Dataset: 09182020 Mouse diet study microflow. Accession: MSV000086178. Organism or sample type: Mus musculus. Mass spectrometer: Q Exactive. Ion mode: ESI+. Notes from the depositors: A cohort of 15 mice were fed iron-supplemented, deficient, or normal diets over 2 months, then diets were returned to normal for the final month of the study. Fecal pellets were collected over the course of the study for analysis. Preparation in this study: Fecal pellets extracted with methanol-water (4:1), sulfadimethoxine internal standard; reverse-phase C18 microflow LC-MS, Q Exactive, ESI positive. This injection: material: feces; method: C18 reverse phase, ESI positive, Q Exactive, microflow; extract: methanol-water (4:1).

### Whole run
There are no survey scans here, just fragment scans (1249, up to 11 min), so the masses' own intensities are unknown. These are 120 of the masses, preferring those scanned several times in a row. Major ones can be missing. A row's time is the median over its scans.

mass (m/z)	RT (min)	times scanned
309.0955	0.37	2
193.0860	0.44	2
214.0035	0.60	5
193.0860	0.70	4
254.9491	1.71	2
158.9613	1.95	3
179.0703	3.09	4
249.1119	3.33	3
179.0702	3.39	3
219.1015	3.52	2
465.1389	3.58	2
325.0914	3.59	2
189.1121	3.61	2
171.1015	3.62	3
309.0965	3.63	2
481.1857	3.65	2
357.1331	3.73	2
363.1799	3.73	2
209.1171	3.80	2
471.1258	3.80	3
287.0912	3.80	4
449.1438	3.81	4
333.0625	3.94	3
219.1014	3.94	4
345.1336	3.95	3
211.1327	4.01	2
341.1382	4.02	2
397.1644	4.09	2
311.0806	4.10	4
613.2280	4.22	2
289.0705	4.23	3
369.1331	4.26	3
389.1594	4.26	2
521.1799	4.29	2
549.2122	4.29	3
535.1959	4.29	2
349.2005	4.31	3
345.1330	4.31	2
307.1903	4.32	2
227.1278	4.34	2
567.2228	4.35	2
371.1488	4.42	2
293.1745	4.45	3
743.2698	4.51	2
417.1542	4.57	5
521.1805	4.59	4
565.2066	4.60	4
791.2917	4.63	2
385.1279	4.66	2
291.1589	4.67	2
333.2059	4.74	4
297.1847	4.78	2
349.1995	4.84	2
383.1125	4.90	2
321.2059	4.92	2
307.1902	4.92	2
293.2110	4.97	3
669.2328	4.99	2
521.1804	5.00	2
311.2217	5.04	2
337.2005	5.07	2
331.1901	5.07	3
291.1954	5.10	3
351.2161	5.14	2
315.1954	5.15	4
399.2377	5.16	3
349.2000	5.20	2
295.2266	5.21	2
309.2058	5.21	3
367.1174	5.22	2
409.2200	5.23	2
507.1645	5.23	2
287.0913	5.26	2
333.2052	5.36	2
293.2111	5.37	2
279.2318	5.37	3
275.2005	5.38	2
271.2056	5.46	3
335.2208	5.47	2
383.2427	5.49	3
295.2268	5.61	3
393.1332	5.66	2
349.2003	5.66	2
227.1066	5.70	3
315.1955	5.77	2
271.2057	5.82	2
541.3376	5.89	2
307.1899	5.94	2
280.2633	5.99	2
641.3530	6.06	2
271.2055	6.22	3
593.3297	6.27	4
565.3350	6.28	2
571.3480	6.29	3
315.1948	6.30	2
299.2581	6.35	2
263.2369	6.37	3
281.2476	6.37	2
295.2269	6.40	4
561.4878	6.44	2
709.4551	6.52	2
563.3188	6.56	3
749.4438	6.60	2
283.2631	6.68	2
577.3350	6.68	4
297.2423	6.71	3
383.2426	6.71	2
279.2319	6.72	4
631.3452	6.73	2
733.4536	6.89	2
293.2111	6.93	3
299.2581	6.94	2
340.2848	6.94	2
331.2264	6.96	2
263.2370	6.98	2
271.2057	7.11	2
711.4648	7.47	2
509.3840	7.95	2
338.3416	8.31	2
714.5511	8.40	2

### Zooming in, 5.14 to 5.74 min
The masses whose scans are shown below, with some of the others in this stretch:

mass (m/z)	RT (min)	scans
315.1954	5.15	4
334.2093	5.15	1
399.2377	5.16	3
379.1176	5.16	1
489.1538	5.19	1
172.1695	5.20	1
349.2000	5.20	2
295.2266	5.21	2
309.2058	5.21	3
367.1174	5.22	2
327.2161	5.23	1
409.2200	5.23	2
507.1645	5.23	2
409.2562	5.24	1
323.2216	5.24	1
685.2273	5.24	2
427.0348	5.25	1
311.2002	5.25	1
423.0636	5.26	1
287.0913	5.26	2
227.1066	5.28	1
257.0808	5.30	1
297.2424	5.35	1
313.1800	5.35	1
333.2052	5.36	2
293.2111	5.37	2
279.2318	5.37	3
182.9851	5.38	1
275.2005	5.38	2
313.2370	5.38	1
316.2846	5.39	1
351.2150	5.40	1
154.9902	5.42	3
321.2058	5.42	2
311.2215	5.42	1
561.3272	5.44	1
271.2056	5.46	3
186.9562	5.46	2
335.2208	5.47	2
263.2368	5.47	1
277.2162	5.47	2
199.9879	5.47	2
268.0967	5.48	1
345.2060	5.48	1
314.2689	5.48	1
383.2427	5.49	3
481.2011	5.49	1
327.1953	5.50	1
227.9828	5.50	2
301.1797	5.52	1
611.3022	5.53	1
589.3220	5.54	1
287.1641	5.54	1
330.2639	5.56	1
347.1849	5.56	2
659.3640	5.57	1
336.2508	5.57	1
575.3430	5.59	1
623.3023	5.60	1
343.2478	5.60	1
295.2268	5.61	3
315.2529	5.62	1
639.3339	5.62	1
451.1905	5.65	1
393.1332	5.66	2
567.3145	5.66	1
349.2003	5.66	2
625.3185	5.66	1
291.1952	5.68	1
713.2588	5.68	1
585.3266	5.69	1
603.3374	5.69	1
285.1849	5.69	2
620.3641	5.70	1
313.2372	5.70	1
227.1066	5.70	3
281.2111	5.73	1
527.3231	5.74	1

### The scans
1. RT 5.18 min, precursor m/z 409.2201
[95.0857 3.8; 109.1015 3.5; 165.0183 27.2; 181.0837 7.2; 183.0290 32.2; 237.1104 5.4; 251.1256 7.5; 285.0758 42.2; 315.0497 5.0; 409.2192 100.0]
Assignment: Fragments with one fitting formula: 165.0183 C8H5O4+, 109.1015 C8H13+, 95.0857 C7H11+. No confident formula. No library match.

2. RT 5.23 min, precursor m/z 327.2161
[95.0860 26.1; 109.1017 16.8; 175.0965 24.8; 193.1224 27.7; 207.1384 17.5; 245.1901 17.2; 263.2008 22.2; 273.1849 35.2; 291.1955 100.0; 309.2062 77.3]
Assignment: Ion C18H31O5+, likely [M+H]+ of C18H30O5; structure open.
Fragment ions:
- 309.2062: C18H29O4+ loss of H2O
- 291.1955: C18H27O3+ loss of 2 H2O
- 273.1849: C18H25O2+ loss of 3 H2O
- 263.2008: C17H27O2+ loss of CH2O2 + H2O
- 245.1901: C17H25O+
- 207.1384: C13H19O2+ loss of C5H12O3
- 193.1224: C12H17O2+ loss of C6H14O3
- 175.0965: C8H15O4+ loss of C10H16O
- 109.1017: C8H13+
- 95.0860: C7H11+

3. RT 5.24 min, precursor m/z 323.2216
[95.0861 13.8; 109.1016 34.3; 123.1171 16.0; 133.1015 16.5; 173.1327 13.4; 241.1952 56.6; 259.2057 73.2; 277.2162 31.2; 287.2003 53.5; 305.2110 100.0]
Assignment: Level 3: related to the [M+H]+ ion of a known compound, C=CC1(C)CC(O)C2(CCC3C(C)(C(=O)O)CCCC3(C)C2=O)C1, with -C (-12.0000 Da). 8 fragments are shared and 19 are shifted. That gives C19H30O4 ([M+H]+). The scaffold is a hypothesis.
Fragment ions:
- 305.2110: C19H29O3+ loss of H2O
- 287.2003: C19H27O2+ loss of 2 H2O
- 277.2162: C18H29O2+ loss of CH2O2
- 259.2057: C18H27O+ loss of CH2O2 + H2O
- 241.1952: C18H25+
- 173.1327: C13H17+ loss of C6H14O4
- 133.1015: C10H13+ loss of C9H18O4
- 123.1171: C9H15+
- 109.1016: C8H13+
- 95.0861: C7H11+

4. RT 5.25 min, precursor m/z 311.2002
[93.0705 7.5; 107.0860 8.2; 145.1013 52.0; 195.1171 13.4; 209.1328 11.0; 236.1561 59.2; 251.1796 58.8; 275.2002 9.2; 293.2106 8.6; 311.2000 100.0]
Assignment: Ion formula C21H27O2+; adduct and structure open.
Ranked candidates:
- Methyl 7,15-dihydroxydehydroabietate, COC(=O)C1(C)CCCC2(C)c3ccc(C(C)(C)O)cc3C(O)CC12 as [M+H-2H2O]+, p=0.19
- COC(=O)C1(C)CCCC2(C)C1=CC(O)c1cc(C(C)C)ccc12 as [M+H-H2O]+, p=0.17
- other, p=0.64
Fragment ions:
- 311.2000: C21H27O2+ precursor
- 251.1796: C19H23+ loss of C2H4O2
- 236.1561: C18H20+•
- 209.1328: C16H17+ loss of C5H10O2
- 195.1171: C15H15+ loss of C6H12O2
- 145.1013: C11H13+ loss of C10H14O2
- 107.0860: C8H11+
- 93.0705: C7H9+

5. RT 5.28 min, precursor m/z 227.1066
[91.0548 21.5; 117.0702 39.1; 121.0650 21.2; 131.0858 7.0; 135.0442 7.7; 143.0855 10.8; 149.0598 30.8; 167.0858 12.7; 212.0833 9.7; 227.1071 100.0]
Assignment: Ion formula C15H15O2+; adduct and structure open.
Fragment ions:
- 227.1071: C15H15O2+ precursor
- 212.0833: C14H12O2+•
- 167.0858: C13H11+ loss of C2H4O2
- 149.0598: C9H9O2+ loss of C6H6
- 143.0855: C11H11+ loss of C4H4O2
- 135.0442: C8H7O2+ loss of C7H8
- 131.0858: C10H11+ loss of C5H4O2
- 121.0650: C8H9O+ loss of C7H6O
- 117.0702: C9H9+ loss of C6H6O2
- 91.0548: C7H7+ loss of C8H8O2

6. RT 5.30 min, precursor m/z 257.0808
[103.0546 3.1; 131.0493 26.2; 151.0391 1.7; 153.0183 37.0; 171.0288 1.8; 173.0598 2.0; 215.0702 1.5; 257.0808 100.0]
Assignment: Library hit: Pinocembrin; C15H12O4; [M+H]+; O=C1CC(c2ccccc2)Oc2cc(O)cc(O)c21.
Fragment ions:
- 257.0808: C15H13O4+ precursor
- 215.0702: C13H11O3+ loss of C2H2O
- 173.0598: C11H9O2+ loss of C4H4O2
- 153.0183: C7H5O4+ loss of C8H8
- 151.0391: C8H7O3+ loss of C7H6O
- 131.0493: C9H7O+ loss of C6H6O3
- 103.0546: C8H7+ loss of C7H6O4

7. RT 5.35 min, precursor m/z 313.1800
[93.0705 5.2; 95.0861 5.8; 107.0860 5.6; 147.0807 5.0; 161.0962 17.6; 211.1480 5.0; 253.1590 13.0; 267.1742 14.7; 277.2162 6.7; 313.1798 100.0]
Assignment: Ion formula C20H25O3+; adduct and structure open.
Fragment ions:
- 313.1798: C20H25O3+ precursor
- 267.1742: C19H23O+ loss of CH2O2
- 253.1590: C18H21O+ loss of C2H4O2
- 211.1480: C16H19+ loss of C4H6O3
- 161.0962: C11H13O+ loss of C9H12O2
- 147.0807: C10H11O+ loss of C10H14O2
- 107.0860: C8H11+
- 95.0861: C7H11+
- 93.0705: C7H9+

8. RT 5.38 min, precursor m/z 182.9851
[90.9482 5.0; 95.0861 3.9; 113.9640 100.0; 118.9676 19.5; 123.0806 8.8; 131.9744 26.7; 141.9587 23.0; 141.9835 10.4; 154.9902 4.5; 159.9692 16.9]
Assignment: Likely inorganic or metal-containing ion. This scan alone may not settle the call.

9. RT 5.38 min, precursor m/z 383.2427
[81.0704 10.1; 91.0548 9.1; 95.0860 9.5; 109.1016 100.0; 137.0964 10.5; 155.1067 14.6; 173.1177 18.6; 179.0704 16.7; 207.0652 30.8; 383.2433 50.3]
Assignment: Precursor ion composition C21H35O6+; no structure assigned.
Fragment ions:
- 383.2433: C21H35O6+ precursor
- 207.0652: C11H11O4+
- 179.0704: C10H11O3+
- 173.1177: C9H17O3+
- 155.1067: C9H15O2+
- 137.0964: C9H13O+
- 109.1016: C8H13+
- 95.0860: C7H11+
- 91.0548: C7H7+
- 81.0704: C6H9+

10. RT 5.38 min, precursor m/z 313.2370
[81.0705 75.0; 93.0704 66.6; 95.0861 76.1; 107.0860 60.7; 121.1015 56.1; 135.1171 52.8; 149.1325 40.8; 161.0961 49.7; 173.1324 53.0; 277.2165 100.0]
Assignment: Ion formula C18H33O4+; adduct and structure open.
Fragment ions:
- 277.2165: C18H29O2+ loss of 2 H2O
- 161.0961: C11H13O+
- 149.1325: C11H17+ loss of C7H16O4
- 135.1171: C10H15+ loss of C8H18O4
- 121.1015: C9H13+ loss of C9H20O4
- 107.0860: C8H11+
- 95.0861: C7H11+
- 93.0704: C7H9+
- 81.0705: C6H9+

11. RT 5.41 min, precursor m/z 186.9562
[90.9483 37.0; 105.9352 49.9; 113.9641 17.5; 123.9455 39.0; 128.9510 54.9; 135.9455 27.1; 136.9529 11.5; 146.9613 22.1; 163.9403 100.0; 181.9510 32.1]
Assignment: Likely inorganic or metal-containing ion.

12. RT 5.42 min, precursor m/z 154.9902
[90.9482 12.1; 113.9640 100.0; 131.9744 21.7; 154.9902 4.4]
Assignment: Likely inorganic or metal-containing ion.

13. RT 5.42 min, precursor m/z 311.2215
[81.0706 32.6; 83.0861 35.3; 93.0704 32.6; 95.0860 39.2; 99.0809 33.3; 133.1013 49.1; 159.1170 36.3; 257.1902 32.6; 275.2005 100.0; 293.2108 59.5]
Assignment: Ion formula C18H31O4+; adduct and structure open.
Fragment ions:
- 293.2108: C18H29O3+ loss of H2O
- 275.2005: C18H27O2+ loss of 2 H2O
- 257.1902: C18H25O+ loss of 3 H2O
- 159.1170: C12H15+
- 133.1013: C10H13+ loss of C8H18O4
- 99.0809: C6H11O+
- 95.0860: C7H11+
- 93.0704: C7H9+
- 83.0861: C6H11+
- 81.0706: C6H9+

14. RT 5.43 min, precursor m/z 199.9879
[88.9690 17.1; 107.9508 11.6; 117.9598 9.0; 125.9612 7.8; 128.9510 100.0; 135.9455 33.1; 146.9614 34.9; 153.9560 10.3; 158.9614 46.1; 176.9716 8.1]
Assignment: Likely inorganic or metal-containing ion.

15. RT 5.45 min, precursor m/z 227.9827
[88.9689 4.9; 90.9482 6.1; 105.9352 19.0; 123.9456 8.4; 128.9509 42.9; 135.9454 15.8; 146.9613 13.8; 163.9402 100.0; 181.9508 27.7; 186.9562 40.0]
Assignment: Likely inorganic or metal-containing ion.

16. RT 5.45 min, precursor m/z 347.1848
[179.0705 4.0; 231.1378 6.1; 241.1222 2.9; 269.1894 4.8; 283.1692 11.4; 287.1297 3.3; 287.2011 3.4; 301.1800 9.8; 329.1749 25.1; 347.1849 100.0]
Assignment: Ion formula C20H27O5+; adduct and structure open.
Fragment ions:
- 347.1849: C20H27O5+ precursor
- 329.1749: C20H25O4+ loss of H2O
- 301.1800: C19H25O3+ loss of CH2O2
- 283.1692: C19H23O2+ loss of CH2O2 + H2O
- 241.1222: C16H17O2+ loss of C4H10O3
- 231.1378: C15H19O2+ loss of C5H8O3
- 179.0705: C10H11O3+ loss of C10H16O2

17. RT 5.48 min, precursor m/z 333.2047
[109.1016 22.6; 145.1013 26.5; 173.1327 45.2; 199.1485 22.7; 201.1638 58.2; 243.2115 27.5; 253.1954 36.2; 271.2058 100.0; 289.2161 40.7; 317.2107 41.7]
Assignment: Level 3: related to the [M+H]+ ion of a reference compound, C=CC1(C)CC(O)C2(CCC3C(C)(C(=O)O)CCCC3(C)C2=O)C1, with -H2 (-2.0157 Da). 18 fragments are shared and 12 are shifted. So [M+H]+ of C20H28O4. Treat the relationship as a lead only.
Fragment ions:
- 289.2161: C19H29O2+ loss of CO2
- 271.2058: C19H27O+ loss of CH2O3
- 253.1954: C19H25+ loss of CH4O4
- 243.2115: C18H27+ loss of C2H2O4
- 201.1638: C15H21+ loss of C5H8O4
- 199.1485: C15H19+ loss of C5H10O4
- 173.1327: C13H17+ loss of C7H12O4
- 145.1013: C11H13+ loss of C9H16O4
- 109.1016: C8H13+

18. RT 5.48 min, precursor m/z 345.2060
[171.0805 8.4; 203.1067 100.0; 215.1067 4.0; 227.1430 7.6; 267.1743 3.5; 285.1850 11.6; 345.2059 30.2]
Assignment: Ion C21H29O4+, likely [M+H]+ of C21H28O4; structure open. Class: Prenol lipids.
Ranked candidates for C21H28O4 [M+H]+:
- COC(=O)C1(C)CCCC2(C)c3cc(O)c(C(C)C)cc3C(=O)CC12, p=0.13
- COC(=O)C1(C)CCCC2(C)c3cc(OC)c(C(C)=O)cc3CCC12, p=0.10
- COC(=O)C1(C)CCCC2(C)c3ccc(C(C)C)cc3OC(=O)CC12, p=0.05
- other, p=0.72
Fragment ions:
- 345.2059: C21H29O4+ precursor
- 285.1850: C19H25O2+ loss of C2H4O2
- 227.1430: C16H19O+ loss of C5H10O3
- 215.1067: C14H15O2+ loss of C7H14O2
- 203.1067: C13H15O2+ loss of C8H14O2
- 171.0805: C12H11O+ loss of C9H18O3

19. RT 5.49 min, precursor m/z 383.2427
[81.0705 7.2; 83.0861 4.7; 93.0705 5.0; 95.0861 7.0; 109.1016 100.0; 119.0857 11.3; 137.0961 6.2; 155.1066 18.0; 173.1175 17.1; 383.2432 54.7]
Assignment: Ion formula probably C21H35O6+. The call may need more than this one scan.
Fragment ions:
- 383.2432: C21H35O6+ precursor
- 173.1175: C9H17O3+
- 155.1066: C9H15O2+
- 137.0961: C9H13O+
- 119.0857: C9H11+
- 109.1016: C8H13+
- 95.0861: C7H11+
- 93.0705: C7H9+
- 83.0861: C6H11+
- 81.0705: C6H9+

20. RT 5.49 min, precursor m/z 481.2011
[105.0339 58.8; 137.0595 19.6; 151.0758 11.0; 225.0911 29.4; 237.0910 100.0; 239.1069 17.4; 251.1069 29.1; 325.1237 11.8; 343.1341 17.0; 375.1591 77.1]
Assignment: Ion formula C31H29O5+; adduct and structure open.
Fragment ions:
- 375.1591: C24H23O4+ loss of C7H6O
- 343.1341: C23H19O3+ loss of C8H10O2
- 325.1237: C23H17O2+ loss of C8H12O3
- 251.1069: C17H15O2+
- 239.1069: C16H15O2+
- 237.0910: C16H13O2+
- 225.0911: C15H13O2+
- 151.0758: C9H11O2+
- 137.0595: C8H9O2+
- 105.0339: C7H5O+

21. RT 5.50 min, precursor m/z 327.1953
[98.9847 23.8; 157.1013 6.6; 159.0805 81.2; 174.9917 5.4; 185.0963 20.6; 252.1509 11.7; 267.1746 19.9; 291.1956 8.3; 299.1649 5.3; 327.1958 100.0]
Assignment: Ion formula C21H27O3+; adduct and structure open.
Fragment ions:
- 327.1958: C21H27O3+ precursor
- 299.1649: C19H23O3+ loss of C2H4
- 267.1746: C19H23O+ loss of C2H4O2
- 252.1509: C18H20O+•
- 185.0963: C13H13O+ loss of C8H14O2
- 159.0805: C11H11O+ loss of C10H16O2
- 157.1013: C12H13+ loss of C9H14O3

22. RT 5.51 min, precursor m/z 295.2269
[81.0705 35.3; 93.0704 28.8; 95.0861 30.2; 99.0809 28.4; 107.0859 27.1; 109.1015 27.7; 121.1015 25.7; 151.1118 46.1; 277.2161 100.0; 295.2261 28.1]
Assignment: Ion formula C18H31O3+; adduct and structure open.
Fragment ions:
- 295.2261: C18H31O3+ precursor
- 277.2161: C18H29O2+ loss of H2O
- 151.1118: C10H15O+ loss of C8H16O2
- 121.1015: C9H13+ loss of C9H18O3
- 109.1015: C8H13+ loss of C10H18O3
- 107.0859: C8H11+ loss of C10H20O3
- 99.0809: C6H11O+ loss of C12H20O2
- 95.0861: C7H11+
- 93.0704: C7H9+
- 81.0705: C6H9+

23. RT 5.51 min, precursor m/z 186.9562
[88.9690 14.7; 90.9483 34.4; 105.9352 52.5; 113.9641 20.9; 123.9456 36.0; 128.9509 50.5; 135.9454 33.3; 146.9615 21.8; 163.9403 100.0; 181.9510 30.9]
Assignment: Likely inorganic or metal-containing ion.

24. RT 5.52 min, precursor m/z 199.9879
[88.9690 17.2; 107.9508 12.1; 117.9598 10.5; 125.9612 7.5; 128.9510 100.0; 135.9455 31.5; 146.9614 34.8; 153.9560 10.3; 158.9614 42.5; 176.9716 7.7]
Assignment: Likely inorganic or metal-containing ion.

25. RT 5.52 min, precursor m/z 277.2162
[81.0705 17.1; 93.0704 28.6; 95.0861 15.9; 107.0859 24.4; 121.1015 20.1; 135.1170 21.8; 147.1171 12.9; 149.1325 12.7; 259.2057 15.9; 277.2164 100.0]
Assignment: Ion formula C18H29O2+; adduct and structure open.
Fragment ions:
- 277.2164: C18H29O2+ precursor
- 259.2057: C18H27O+ loss of H2O
- 149.1325: C11H17+ loss of C7H12O2
- 147.1171: C11H15+ loss of C7H14O2
- 135.1170: C10H15+ loss of C8H14O2
- 121.1015: C9H13+ loss of C9H16O2
- 107.0859: C8H11+ loss of C10H18O2
- 95.0861: C7H11+ loss of C11H18O2
- 93.0704: C7H9+ loss of C11H20O2
- 81.0705: C6H9+ loss of C12H20O2

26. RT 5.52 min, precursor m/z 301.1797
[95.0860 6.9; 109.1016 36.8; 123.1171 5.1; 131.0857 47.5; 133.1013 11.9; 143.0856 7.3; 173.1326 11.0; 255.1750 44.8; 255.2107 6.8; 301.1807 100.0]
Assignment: Ion formula C19H25O3+; adduct and structure open.
Fragment ions:
- 301.1807: C19H25O3+ precursor
- 255.1750: C18H23O+ loss of CH2O2
- 173.1326: C13H17+ loss of C6H8O3
- 143.0856: C11H11+ loss of C8H14O3
- 133.1013: C10H13+ loss of C9H12O3
- 131.0857: C10H11+ loss of C9H14O3
- 123.1171: C9H15+ loss of C10H10O3
- 109.1016: C8H13+ loss of C11H12O3
- 95.0860: C7H11+

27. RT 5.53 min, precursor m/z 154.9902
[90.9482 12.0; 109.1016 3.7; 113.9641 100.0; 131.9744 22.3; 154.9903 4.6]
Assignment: Probably not a sample metabolite as such: iron adduct ion, FeC4H7N2O+.

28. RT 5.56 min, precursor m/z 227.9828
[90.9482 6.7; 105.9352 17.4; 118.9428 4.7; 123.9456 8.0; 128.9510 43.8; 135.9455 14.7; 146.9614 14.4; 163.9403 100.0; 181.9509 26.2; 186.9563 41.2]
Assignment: Likely inorganic or metal-containing ion.

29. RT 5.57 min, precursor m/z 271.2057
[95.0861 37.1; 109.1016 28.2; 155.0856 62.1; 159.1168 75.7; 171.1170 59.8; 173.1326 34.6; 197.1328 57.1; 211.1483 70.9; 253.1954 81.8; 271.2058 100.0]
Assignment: Ion formula C19H27O+; adduct and structure open.
Fragment ions:
- 271.2058: C19H27O+ precursor
- 253.1954: C19H25+ loss of H2O
- 211.1483: C16H19+ loss of C3H8O
- 197.1328: C15H17+ loss of C4H10O
- 173.1326: C13H17+ loss of C6H10O
- 171.1170: C13H15+ loss of C6H12O
- 159.1168: C12H15+ loss of C7H12O
- 155.0856: C12H11+ loss of C7H16O
- 109.1016: C8H13+ loss of C11H14O
- 95.0861: C7H11+ loss of C12H16O

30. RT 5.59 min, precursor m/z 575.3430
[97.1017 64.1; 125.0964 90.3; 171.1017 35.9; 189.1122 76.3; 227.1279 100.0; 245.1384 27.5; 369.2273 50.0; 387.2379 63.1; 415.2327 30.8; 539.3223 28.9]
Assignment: Ion formula probably C29H51O11+.
Fragment ions:
- 539.3223: C29H47O9+ loss of 2 H2O
- 415.2327: C21H35O8+ loss of C8H16O3
- 387.2379: C20H35O7+ loss of C9H16O4
- 369.2273: C20H33O6+
- 245.1384: C12H21O5+
- 227.1279: C12H19O4+
- 189.1122: C9H17O4+
- 171.1017: C9H15O3+
- 125.0964: C8H13O+
- 97.1017: C7H13+

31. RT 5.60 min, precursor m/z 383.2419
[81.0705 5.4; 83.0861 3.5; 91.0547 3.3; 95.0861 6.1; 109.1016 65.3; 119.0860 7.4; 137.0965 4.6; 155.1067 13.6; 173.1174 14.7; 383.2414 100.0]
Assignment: Fragments with one fitting formula: 173.1174 C9H17O3+, 155.1067 C9H15O2+, 137.0965 C9H13O+, 119.0860 C9H11+, 109.1016 C8H13+, 95.0861 C7H11+, 91.0547 C7H7+, 83.0861 C6H11+. Formula candidates: C21H35O6+ 0.40. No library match.

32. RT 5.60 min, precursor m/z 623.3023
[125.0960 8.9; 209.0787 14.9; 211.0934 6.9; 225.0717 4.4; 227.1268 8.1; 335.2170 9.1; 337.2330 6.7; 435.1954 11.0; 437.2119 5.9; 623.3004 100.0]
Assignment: Fragments with one fitting formula: 125.0960 C8H13O+. No confident formula. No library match.

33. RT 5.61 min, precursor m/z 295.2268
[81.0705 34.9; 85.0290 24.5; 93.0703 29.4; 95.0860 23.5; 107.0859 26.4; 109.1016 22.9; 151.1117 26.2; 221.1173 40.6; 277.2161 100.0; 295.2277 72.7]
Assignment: Ion formula C18H31O3+; adduct and structure open.
Fragment ions:
- 295.2277: C18H31O3+ precursor
- 277.2161: C18H29O2+ loss of H2O
- 151.1117: C10H15O+ loss of C8H16O2
- 109.1016: C8H13+ loss of C10H18O3
- 107.0859: C8H11+ loss of C10H20O3
- 95.0860: C7H11+
- 93.0703: C7H9+
- 85.0290: C4H5O2+
- 81.0705: C6H9+

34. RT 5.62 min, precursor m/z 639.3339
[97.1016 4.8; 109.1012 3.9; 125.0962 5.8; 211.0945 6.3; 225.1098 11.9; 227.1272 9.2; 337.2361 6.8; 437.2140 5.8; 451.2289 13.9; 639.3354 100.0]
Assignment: Ion C31H52NaO12+, likely [M+Na]+ of C31H52O12; structure open. Class: Glycerolipids.
Fragment ions:
- 639.3354: C31H52NaO12+ precursor
- 337.2361: C18H34NaO4+
- 225.1098: C10H18NaO4+
- 211.0945: C9H16NaO4+
- 125.0962: C8H13O+
- 109.1012: C8H13+
- 97.1016: C7H13+

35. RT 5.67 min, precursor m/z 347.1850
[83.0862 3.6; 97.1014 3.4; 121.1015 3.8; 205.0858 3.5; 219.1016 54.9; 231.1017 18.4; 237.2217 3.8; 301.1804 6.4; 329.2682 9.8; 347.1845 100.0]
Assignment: Ion C20H27O5+, likely [M+H]+ of C20H26O5; structure open.
Fragment ions:
- 347.1845: C20H27O5+ precursor
- 301.1804: C19H25O3+ loss of CH2O2
- 231.1017: C14H15O3+ loss of C6H12O2
- 219.1016: C13H15O3+ loss of C7H12O2
- 205.0858: C12H13O3+ loss of C8H14O2
- 121.1015: C9H13+
- 97.1014: C7H13+
- 83.0862: C6H11+

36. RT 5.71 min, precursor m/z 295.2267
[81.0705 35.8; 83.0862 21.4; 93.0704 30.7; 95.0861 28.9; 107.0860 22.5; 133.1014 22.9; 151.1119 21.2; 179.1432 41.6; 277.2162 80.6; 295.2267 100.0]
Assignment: Ion formula C18H31O3+; adduct and structure open.
Fragment ions:
- 295.2267: C18H31O3+ precursor
- 277.2162: C18H29O2+ loss of H2O
- 179.1432: C12H19O+ loss of C6H12O2
- 151.1119: C10H15O+ loss of C8H16O2
- 133.1014: C10H13+ loss of C8H18O3
- 107.0860: C8H11+ loss of C10H20O3
- 95.0861: C7H11+
- 93.0704: C7H9+
- 83.0862: C6H11+
- 81.0705: C6H9+

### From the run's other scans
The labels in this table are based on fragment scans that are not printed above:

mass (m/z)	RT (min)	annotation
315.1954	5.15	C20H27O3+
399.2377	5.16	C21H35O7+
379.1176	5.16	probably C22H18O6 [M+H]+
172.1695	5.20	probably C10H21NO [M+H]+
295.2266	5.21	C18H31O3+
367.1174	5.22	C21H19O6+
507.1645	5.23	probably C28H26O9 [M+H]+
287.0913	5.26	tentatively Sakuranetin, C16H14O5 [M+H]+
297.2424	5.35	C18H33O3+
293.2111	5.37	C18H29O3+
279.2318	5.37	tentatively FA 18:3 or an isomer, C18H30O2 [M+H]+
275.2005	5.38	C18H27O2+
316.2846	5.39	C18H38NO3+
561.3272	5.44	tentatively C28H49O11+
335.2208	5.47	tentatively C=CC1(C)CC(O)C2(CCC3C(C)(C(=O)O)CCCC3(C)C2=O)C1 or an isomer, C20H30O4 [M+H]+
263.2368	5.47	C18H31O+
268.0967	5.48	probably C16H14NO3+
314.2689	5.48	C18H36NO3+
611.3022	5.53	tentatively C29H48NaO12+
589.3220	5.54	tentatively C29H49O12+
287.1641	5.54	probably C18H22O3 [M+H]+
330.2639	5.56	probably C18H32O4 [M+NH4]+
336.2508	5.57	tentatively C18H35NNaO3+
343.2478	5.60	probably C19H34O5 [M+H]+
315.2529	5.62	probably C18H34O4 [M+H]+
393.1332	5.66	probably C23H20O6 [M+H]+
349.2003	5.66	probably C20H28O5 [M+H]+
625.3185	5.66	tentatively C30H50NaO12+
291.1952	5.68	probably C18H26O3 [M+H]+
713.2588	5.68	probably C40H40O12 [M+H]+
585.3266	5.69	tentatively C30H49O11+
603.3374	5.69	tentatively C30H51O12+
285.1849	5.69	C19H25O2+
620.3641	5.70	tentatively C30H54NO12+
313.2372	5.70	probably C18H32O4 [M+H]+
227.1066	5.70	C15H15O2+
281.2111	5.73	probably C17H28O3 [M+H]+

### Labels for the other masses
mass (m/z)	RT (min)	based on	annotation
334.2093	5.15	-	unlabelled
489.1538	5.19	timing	probably [M+H-H2O]+ of the molecule that gives 507.1645 (C28H26O9)
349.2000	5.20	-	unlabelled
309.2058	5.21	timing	probably [M+H-H2O]+ of the molecule that gives 327.2161 (C18H30O5)
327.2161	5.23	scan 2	probably C18H30O5 [M+H]+
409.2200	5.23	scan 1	unlabelled
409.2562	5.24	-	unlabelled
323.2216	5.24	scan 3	probably C19H30O4 [M+H]+
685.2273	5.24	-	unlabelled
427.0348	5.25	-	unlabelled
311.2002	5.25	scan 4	C21H27O2+
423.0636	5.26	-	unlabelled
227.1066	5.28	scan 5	C15H15O2+
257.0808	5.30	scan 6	putatively Pinocembrin, C15H12O4 [M+H]+
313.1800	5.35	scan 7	C20H25O3+
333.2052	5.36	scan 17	probably C20H28O4 [M+H]+
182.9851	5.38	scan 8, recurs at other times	probably an inorganic or metal-containing ion (perhaps background, or a peak's tail)
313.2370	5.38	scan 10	C18H33O4+
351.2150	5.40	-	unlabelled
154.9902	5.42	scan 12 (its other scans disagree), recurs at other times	probably an inorganic or metal-containing ion (perhaps background, or a peak's tail)
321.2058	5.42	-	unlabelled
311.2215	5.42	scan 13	C18H31O4+
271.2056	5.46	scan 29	C19H27O+
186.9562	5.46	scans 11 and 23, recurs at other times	probably an inorganic or metal-containing ion (perhaps background, or a peak's tail)
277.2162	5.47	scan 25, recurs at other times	C18H29O2+ (perhaps background, or a peak's tail)
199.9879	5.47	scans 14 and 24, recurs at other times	probably an inorganic or metal-containing ion (perhaps background, or a peak's tail)
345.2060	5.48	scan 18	probably C21H28O4 [M+H]+
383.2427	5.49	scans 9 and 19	C21H35O6+
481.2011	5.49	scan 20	C31H29O5+
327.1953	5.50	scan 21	C21H27O3+
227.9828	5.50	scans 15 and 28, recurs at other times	probably an inorganic or metal-containing ion (perhaps background, or a peak's tail)
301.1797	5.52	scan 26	C19H25O3+
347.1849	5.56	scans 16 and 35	probably C20H26O5 [M+H]+
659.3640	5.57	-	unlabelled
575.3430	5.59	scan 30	tentatively C29H51O11+
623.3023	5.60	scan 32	unlabelled
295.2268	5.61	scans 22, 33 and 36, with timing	probably [M+H-H2O]+ of the molecule that gives 330.2639 (C18H32O4)
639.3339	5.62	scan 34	probably C31H52O12 [M+Na]+
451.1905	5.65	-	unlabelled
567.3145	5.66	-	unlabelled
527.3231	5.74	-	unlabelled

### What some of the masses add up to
- At 5.23 min, 2 masses probably come from one molecule, C18H30O5: 327.2161 [M+H]+ and 309.2058 [M+H-H2O]+.
- At 5.23 min, 2 masses probably come from one molecule, C28H26O9: 507.1645 [M+H]+ and 489.1538 [M+H-H2O]+.
- At 5.56 min, 2 masses probably come from one molecule, C18H32O4: 330.2639 [M+NH4]+ and 295.2268 [M+H-H2O]+.